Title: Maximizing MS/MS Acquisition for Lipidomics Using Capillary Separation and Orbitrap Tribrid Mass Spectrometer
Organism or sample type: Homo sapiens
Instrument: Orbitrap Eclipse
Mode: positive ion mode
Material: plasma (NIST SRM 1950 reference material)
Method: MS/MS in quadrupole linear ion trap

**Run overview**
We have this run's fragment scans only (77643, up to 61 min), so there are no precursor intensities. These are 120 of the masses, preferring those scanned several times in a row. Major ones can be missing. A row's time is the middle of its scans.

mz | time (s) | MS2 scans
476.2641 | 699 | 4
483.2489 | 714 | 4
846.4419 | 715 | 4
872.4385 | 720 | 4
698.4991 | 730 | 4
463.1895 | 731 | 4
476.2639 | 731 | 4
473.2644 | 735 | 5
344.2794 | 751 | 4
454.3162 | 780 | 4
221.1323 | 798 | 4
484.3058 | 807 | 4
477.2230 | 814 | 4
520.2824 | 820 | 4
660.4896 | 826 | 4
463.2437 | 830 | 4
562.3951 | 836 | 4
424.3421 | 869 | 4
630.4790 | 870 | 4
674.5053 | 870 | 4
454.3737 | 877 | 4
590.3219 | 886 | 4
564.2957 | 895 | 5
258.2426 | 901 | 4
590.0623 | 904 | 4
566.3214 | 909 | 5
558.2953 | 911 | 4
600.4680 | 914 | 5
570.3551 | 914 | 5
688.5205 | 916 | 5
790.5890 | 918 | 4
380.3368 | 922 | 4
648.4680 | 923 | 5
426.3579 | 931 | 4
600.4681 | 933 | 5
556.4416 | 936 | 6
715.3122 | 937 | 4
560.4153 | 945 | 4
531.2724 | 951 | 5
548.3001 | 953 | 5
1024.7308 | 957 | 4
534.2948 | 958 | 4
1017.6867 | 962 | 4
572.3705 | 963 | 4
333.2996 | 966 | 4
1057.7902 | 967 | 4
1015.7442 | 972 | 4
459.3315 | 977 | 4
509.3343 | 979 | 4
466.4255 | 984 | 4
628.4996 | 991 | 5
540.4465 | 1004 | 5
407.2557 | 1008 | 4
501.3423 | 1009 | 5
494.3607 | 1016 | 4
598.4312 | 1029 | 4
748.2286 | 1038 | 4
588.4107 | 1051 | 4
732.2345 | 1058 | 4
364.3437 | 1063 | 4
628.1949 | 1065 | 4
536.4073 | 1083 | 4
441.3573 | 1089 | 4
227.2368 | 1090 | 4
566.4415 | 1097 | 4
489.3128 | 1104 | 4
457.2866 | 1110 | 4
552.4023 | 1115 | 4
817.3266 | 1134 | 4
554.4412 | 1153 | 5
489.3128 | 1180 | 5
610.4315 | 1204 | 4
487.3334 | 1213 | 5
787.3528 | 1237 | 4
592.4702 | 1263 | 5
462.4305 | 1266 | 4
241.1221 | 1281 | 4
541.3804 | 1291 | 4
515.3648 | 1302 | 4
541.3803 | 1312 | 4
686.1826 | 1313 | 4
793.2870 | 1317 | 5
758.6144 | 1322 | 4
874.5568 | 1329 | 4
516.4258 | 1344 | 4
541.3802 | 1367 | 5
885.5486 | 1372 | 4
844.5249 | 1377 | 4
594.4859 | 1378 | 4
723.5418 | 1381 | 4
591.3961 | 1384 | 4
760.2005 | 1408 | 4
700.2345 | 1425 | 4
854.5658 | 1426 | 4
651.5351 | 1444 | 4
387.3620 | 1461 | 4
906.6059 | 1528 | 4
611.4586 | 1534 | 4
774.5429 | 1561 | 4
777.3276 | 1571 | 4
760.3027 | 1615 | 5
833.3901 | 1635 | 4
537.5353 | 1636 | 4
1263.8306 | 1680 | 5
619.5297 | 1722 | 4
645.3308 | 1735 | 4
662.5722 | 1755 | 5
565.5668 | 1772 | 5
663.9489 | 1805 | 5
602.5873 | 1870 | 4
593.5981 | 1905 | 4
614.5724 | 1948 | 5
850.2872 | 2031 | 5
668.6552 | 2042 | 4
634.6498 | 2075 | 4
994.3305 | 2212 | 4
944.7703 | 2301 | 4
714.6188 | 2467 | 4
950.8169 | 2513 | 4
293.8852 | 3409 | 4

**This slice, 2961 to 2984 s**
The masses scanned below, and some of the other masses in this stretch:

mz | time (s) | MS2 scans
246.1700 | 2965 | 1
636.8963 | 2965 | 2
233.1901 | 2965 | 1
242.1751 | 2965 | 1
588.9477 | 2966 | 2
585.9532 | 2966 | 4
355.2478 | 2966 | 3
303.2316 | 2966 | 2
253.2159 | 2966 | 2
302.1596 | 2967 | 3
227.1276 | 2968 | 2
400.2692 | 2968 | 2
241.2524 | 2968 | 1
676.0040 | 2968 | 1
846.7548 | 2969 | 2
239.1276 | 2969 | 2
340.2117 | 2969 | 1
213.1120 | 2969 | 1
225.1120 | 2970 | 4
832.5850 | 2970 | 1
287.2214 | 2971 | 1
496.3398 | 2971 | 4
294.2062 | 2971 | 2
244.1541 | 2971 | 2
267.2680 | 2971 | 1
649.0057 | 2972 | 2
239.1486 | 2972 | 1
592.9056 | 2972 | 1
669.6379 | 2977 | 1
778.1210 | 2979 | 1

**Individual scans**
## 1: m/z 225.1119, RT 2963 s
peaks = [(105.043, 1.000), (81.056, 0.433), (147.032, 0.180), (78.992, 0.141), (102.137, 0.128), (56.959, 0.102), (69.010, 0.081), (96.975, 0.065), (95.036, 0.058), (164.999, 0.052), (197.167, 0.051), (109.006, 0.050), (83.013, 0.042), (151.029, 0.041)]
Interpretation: Ion formula C12H17O4+; adduct and structure open. A better scan would help confirm this.

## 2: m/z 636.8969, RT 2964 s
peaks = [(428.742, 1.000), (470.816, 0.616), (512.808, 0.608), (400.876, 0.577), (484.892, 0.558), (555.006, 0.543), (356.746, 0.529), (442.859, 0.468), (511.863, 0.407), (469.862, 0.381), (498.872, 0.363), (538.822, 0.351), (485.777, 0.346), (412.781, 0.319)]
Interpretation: Likely inorganic or metal-containing ion. Estimated probability 0.65.

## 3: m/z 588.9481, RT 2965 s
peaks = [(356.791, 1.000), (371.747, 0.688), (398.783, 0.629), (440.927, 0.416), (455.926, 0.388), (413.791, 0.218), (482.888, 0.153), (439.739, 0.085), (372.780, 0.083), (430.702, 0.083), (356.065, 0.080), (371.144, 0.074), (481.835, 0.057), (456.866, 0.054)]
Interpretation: Likely inorganic or metal-containing ion. Estimated probability 0.65.

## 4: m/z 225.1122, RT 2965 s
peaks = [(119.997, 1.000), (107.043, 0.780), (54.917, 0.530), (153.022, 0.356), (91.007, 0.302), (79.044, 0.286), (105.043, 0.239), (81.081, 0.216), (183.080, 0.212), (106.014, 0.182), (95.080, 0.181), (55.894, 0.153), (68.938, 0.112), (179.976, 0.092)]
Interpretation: Ion formula C12H17O4+; adduct and structure open. A better scan would help confirm this. Much of the strong signal is not assigned to this ion.

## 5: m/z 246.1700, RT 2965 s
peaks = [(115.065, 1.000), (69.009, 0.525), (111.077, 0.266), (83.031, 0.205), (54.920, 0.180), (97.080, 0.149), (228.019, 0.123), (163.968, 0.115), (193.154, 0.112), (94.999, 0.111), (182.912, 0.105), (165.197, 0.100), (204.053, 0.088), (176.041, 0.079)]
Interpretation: Ion formula probably C12H24NO4+. Much of the strong signal is not assigned to this ion.

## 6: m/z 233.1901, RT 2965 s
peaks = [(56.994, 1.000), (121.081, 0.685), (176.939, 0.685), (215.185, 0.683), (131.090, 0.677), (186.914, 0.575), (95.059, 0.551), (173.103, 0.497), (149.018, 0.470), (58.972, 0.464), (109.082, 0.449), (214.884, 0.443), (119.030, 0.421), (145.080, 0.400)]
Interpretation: No confident formula. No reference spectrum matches.

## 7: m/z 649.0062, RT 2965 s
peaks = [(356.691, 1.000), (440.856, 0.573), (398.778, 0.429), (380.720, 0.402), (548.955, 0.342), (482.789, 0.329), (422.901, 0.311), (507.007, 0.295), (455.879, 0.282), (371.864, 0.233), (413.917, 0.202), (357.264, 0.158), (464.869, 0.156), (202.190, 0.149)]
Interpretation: Likely inorganic or metal-containing ion. Estimated probability 0.65.

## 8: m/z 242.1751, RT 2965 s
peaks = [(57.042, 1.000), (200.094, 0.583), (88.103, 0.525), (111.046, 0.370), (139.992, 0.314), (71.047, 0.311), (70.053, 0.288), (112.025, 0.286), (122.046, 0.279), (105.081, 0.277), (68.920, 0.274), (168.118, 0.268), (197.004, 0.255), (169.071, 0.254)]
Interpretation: Ion formula probably C13H24NO3+.

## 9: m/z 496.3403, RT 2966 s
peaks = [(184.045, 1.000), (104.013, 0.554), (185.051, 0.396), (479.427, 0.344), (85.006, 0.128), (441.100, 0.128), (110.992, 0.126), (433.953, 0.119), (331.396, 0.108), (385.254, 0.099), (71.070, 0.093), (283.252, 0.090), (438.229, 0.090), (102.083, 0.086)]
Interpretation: Ion formula probably C24H51NO7P+. A better scan would help confirm this.

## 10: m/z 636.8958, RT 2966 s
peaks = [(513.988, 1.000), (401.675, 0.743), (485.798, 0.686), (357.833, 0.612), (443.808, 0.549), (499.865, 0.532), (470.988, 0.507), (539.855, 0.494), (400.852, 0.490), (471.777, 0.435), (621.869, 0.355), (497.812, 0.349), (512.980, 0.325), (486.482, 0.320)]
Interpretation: Likely inorganic or metal-containing ion. Estimated probability 0.65.

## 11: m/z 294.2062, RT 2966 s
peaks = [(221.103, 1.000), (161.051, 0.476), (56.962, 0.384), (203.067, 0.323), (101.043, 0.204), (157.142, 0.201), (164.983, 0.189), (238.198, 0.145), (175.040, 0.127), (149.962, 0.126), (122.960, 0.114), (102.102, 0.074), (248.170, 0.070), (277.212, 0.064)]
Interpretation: Ion formula probably C17H28NO3+. Much of the strong signal is not assigned to this ion.

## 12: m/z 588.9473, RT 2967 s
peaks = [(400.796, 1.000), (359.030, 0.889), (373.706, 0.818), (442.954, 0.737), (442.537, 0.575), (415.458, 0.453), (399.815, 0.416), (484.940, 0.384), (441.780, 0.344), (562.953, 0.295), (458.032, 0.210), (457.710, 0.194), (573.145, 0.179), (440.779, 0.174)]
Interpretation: Likely inorganic or metal-containing ion. Estimated probability 0.65.

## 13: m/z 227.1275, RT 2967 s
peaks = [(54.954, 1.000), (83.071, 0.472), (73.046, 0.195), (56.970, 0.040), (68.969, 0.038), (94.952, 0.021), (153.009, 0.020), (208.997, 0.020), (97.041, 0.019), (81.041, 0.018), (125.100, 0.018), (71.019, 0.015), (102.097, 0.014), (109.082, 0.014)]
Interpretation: Ion formula C12H19O4+; adduct and structure open. A better scan would help confirm this. Much of the strong signal is not assigned to this ion.

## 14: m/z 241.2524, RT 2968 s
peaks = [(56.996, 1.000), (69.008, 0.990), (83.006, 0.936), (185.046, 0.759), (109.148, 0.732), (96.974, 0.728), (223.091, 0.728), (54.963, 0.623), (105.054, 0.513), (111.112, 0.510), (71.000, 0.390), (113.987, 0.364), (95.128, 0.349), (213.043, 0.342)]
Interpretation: No confident formula. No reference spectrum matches.

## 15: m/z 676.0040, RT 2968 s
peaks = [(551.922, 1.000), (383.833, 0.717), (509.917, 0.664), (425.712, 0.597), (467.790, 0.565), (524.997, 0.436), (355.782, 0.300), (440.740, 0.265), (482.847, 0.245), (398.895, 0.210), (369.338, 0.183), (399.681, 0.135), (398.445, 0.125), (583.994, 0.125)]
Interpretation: Likely inorganic or metal-containing ion. Estimated probability 0.65.

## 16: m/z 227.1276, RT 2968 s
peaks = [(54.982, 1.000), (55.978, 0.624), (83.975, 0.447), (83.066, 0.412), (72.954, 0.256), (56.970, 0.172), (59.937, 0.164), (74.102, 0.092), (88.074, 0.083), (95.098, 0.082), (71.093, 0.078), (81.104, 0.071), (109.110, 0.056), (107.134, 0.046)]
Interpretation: Ion formula C12H19O4+; adduct and structure open. A better scan would help confirm this. Much of the strong signal is not assigned to this ion.

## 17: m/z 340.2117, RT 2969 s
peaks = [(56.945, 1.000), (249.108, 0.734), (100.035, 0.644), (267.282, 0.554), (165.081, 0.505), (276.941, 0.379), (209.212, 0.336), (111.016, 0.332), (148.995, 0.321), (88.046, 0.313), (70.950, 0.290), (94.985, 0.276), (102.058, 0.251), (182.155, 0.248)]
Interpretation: Ion formula probably C18H30NO5+. Much of the strong signal is not assigned to this ion.

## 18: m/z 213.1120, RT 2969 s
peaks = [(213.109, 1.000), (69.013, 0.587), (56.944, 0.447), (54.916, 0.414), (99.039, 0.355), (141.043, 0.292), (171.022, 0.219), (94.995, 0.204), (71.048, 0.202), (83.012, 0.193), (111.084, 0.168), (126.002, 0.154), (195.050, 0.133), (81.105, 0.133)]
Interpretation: No confident formula. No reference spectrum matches.

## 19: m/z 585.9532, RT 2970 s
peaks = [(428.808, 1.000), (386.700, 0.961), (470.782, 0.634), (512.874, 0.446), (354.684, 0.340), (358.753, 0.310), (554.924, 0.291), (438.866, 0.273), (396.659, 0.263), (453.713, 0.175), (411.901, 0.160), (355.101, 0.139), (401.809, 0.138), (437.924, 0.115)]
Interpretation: Likely inorganic or metal-containing ion. Estimated probability 0.65.

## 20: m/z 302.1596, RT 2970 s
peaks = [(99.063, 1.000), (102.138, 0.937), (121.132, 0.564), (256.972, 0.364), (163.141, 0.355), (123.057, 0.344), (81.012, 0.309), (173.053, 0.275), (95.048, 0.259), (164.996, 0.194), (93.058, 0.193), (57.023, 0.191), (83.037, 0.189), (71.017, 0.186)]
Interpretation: Ion formula C14H24NO6+; adduct and structure open. A better scan would help confirm this. Much of the strong signal is not assigned to this ion.

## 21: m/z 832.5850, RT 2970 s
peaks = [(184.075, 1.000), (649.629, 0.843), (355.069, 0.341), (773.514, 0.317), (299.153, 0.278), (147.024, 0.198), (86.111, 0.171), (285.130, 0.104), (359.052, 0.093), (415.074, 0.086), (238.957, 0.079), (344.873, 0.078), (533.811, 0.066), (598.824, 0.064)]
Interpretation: Likely the lipid PC 40:7 (C48H82NO8P, [M+H]+).

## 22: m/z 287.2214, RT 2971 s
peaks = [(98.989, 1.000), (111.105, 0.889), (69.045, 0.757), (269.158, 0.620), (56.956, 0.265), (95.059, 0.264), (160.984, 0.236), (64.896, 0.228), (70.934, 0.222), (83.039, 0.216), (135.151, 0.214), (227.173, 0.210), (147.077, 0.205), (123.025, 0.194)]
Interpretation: No confident formula. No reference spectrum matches.

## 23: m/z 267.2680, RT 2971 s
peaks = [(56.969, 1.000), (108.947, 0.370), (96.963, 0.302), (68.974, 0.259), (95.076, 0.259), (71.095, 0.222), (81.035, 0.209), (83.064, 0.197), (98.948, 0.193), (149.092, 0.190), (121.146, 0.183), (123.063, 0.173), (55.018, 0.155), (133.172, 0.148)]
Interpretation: No confident formula. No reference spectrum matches.

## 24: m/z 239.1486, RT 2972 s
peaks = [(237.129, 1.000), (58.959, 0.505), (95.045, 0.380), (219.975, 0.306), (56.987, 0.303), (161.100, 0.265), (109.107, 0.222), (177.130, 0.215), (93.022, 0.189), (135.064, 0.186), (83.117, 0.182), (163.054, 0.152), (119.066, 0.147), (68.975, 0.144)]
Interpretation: Neutral losses: C6H6 to 161.100. No confident formula. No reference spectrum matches.

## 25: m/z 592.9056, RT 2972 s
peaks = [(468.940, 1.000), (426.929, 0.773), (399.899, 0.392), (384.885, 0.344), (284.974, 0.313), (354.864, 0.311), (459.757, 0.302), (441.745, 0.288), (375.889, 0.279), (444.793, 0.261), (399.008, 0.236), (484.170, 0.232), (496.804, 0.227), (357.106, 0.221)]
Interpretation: Likely inorganic or metal-containing ion. Estimated probability 0.65.

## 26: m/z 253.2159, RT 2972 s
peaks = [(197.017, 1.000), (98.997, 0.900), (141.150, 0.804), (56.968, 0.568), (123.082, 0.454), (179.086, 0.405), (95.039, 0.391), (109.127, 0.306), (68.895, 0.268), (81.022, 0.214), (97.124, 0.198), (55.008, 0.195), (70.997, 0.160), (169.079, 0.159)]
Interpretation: No confident formula. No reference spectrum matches.

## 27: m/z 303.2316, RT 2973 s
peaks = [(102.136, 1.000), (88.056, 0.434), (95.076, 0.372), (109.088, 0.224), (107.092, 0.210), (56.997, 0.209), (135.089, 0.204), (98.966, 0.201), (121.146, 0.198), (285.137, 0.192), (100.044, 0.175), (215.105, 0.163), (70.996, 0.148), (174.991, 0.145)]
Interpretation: No confident formula. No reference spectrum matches.

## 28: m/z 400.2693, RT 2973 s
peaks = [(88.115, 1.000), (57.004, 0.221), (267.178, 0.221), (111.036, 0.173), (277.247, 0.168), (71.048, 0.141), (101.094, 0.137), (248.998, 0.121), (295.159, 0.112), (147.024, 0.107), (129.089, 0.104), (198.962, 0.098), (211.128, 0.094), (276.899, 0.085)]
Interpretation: Ion formula probably C21H38NO6+. Much of the strong signal is not assigned to this ion.

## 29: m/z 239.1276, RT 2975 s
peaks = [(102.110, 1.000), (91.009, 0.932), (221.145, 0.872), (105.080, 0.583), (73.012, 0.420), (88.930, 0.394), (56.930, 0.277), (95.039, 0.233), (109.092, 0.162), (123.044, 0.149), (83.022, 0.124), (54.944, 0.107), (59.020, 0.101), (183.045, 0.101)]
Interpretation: Ion formula probably C13H19O4+. Another ion of the same compound would help confirm this. Much of the strong signal is not assigned to this ion.

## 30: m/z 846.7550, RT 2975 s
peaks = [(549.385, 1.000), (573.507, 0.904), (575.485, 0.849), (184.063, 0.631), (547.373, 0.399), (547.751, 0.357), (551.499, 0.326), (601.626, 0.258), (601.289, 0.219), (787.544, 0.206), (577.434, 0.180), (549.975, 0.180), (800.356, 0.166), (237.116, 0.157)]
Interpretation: Ion formula probably C53H100NO6+. Much of the strong signal is not assigned to this ion.

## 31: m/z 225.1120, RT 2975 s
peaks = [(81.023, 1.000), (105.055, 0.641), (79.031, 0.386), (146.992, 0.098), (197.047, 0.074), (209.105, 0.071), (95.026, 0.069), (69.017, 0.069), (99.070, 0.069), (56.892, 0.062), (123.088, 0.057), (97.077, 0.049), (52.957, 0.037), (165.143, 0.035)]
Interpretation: Ion formula C12H17O4+; adduct and structure open. A better scan would help confirm this.

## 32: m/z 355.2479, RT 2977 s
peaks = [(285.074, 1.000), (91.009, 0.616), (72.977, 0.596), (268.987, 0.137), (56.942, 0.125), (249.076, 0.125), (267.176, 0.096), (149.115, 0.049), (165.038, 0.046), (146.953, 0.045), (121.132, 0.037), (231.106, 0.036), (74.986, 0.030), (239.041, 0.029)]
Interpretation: Ion formula probably C20H35O5+. Another ion of the same compound would help confirm this. Much of the strong signal is not assigned to this ion.

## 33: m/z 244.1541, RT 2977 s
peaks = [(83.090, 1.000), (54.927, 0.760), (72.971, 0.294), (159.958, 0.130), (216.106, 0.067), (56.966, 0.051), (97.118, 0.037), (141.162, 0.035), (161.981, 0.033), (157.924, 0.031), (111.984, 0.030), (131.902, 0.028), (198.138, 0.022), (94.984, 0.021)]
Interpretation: Ion formula probably C12H22NO4+. Much of the strong signal is not assigned to this ion.

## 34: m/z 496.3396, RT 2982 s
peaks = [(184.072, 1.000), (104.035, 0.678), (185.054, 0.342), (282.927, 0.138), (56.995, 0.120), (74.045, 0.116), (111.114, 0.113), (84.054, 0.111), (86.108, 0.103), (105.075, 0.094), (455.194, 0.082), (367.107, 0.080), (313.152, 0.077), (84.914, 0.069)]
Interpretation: Ion formula probably C24H51NO7P+.

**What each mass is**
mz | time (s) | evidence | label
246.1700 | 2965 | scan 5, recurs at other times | tentatively C12H24NO4+ (the spectrum may be mixed) (perhaps background, or a peak's tail)
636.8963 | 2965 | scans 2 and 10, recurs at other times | probably an inorganic or metal-containing ion (perhaps background, or a peak's tail)
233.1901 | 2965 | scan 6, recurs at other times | not assigned (perhaps background, or a peak's tail)
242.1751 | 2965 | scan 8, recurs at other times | tentatively C13H24NO3+ (perhaps background, or a peak's tail)
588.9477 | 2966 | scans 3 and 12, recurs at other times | probably an inorganic or metal-containing ion (perhaps background, or a peak's tail)
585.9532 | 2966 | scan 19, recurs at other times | probably an inorganic or metal-containing ion (perhaps background, or a peak's tail)
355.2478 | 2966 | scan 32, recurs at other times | tentatively C20H35O5+ (the spectrum may be mixed) (perhaps background, or a peak's tail)
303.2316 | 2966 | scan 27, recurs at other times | not assigned (perhaps background, or a peak's tail)
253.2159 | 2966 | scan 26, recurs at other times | not assigned (perhaps background, or a peak's tail)
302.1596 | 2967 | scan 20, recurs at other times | probably C14H24NO6+ (the spectrum may be mixed) (perhaps background, or a peak's tail)
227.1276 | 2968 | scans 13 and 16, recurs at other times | probably C12H19O4+ (the spectrum may be mixed) (perhaps background, or a peak's tail)
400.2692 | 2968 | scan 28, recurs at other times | tentatively C21H38NO6+ (the spectrum may be mixed) (perhaps background, or a peak's tail)
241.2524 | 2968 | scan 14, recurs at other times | not assigned (perhaps background, or a peak's tail)
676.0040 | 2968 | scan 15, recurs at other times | probably an inorganic or metal-containing ion (perhaps background, or a peak's tail)
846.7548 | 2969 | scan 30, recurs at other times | tentatively C53H100NO6+ (the spectrum may be mixed) (perhaps background, or a peak's tail)
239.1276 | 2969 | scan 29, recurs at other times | tentatively C13H19O4+ (the spectrum may be mixed) (perhaps background, or a peak's tail)
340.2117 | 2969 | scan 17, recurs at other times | tentatively C18H30NO5+ (the spectrum may be mixed) (perhaps background, or a peak's tail)
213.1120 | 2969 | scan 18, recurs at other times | not assigned (perhaps background, or a peak's tail)
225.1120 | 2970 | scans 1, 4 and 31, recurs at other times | probably C12H17O4+ (perhaps background, or a peak's tail)
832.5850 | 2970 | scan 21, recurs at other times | likely PC 40:7, C48H82NO8P [M+H]+ (perhaps background, or a peak's tail)
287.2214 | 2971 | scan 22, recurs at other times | not assigned (perhaps background, or a peak's tail)
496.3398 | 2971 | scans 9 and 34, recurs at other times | tentatively C24H51NO7P+ (perhaps background, or a peak's tail)
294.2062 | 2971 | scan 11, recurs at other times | tentatively C17H28NO3+ (the spectrum may be mixed) (perhaps background, or a peak's tail)
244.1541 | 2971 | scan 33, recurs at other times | tentatively C12H22NO4+ (the spectrum may be mixed) (perhaps background, or a peak's tail)
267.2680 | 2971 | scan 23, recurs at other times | not assigned (perhaps background, or a peak's tail)
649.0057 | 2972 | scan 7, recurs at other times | probably an inorganic or metal-containing ion (perhaps background, or a peak's tail)
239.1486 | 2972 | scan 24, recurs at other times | not assigned (perhaps background, or a peak's tail)
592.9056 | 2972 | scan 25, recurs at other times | probably an inorganic or metal-containing ion (perhaps background, or a peak's tail)
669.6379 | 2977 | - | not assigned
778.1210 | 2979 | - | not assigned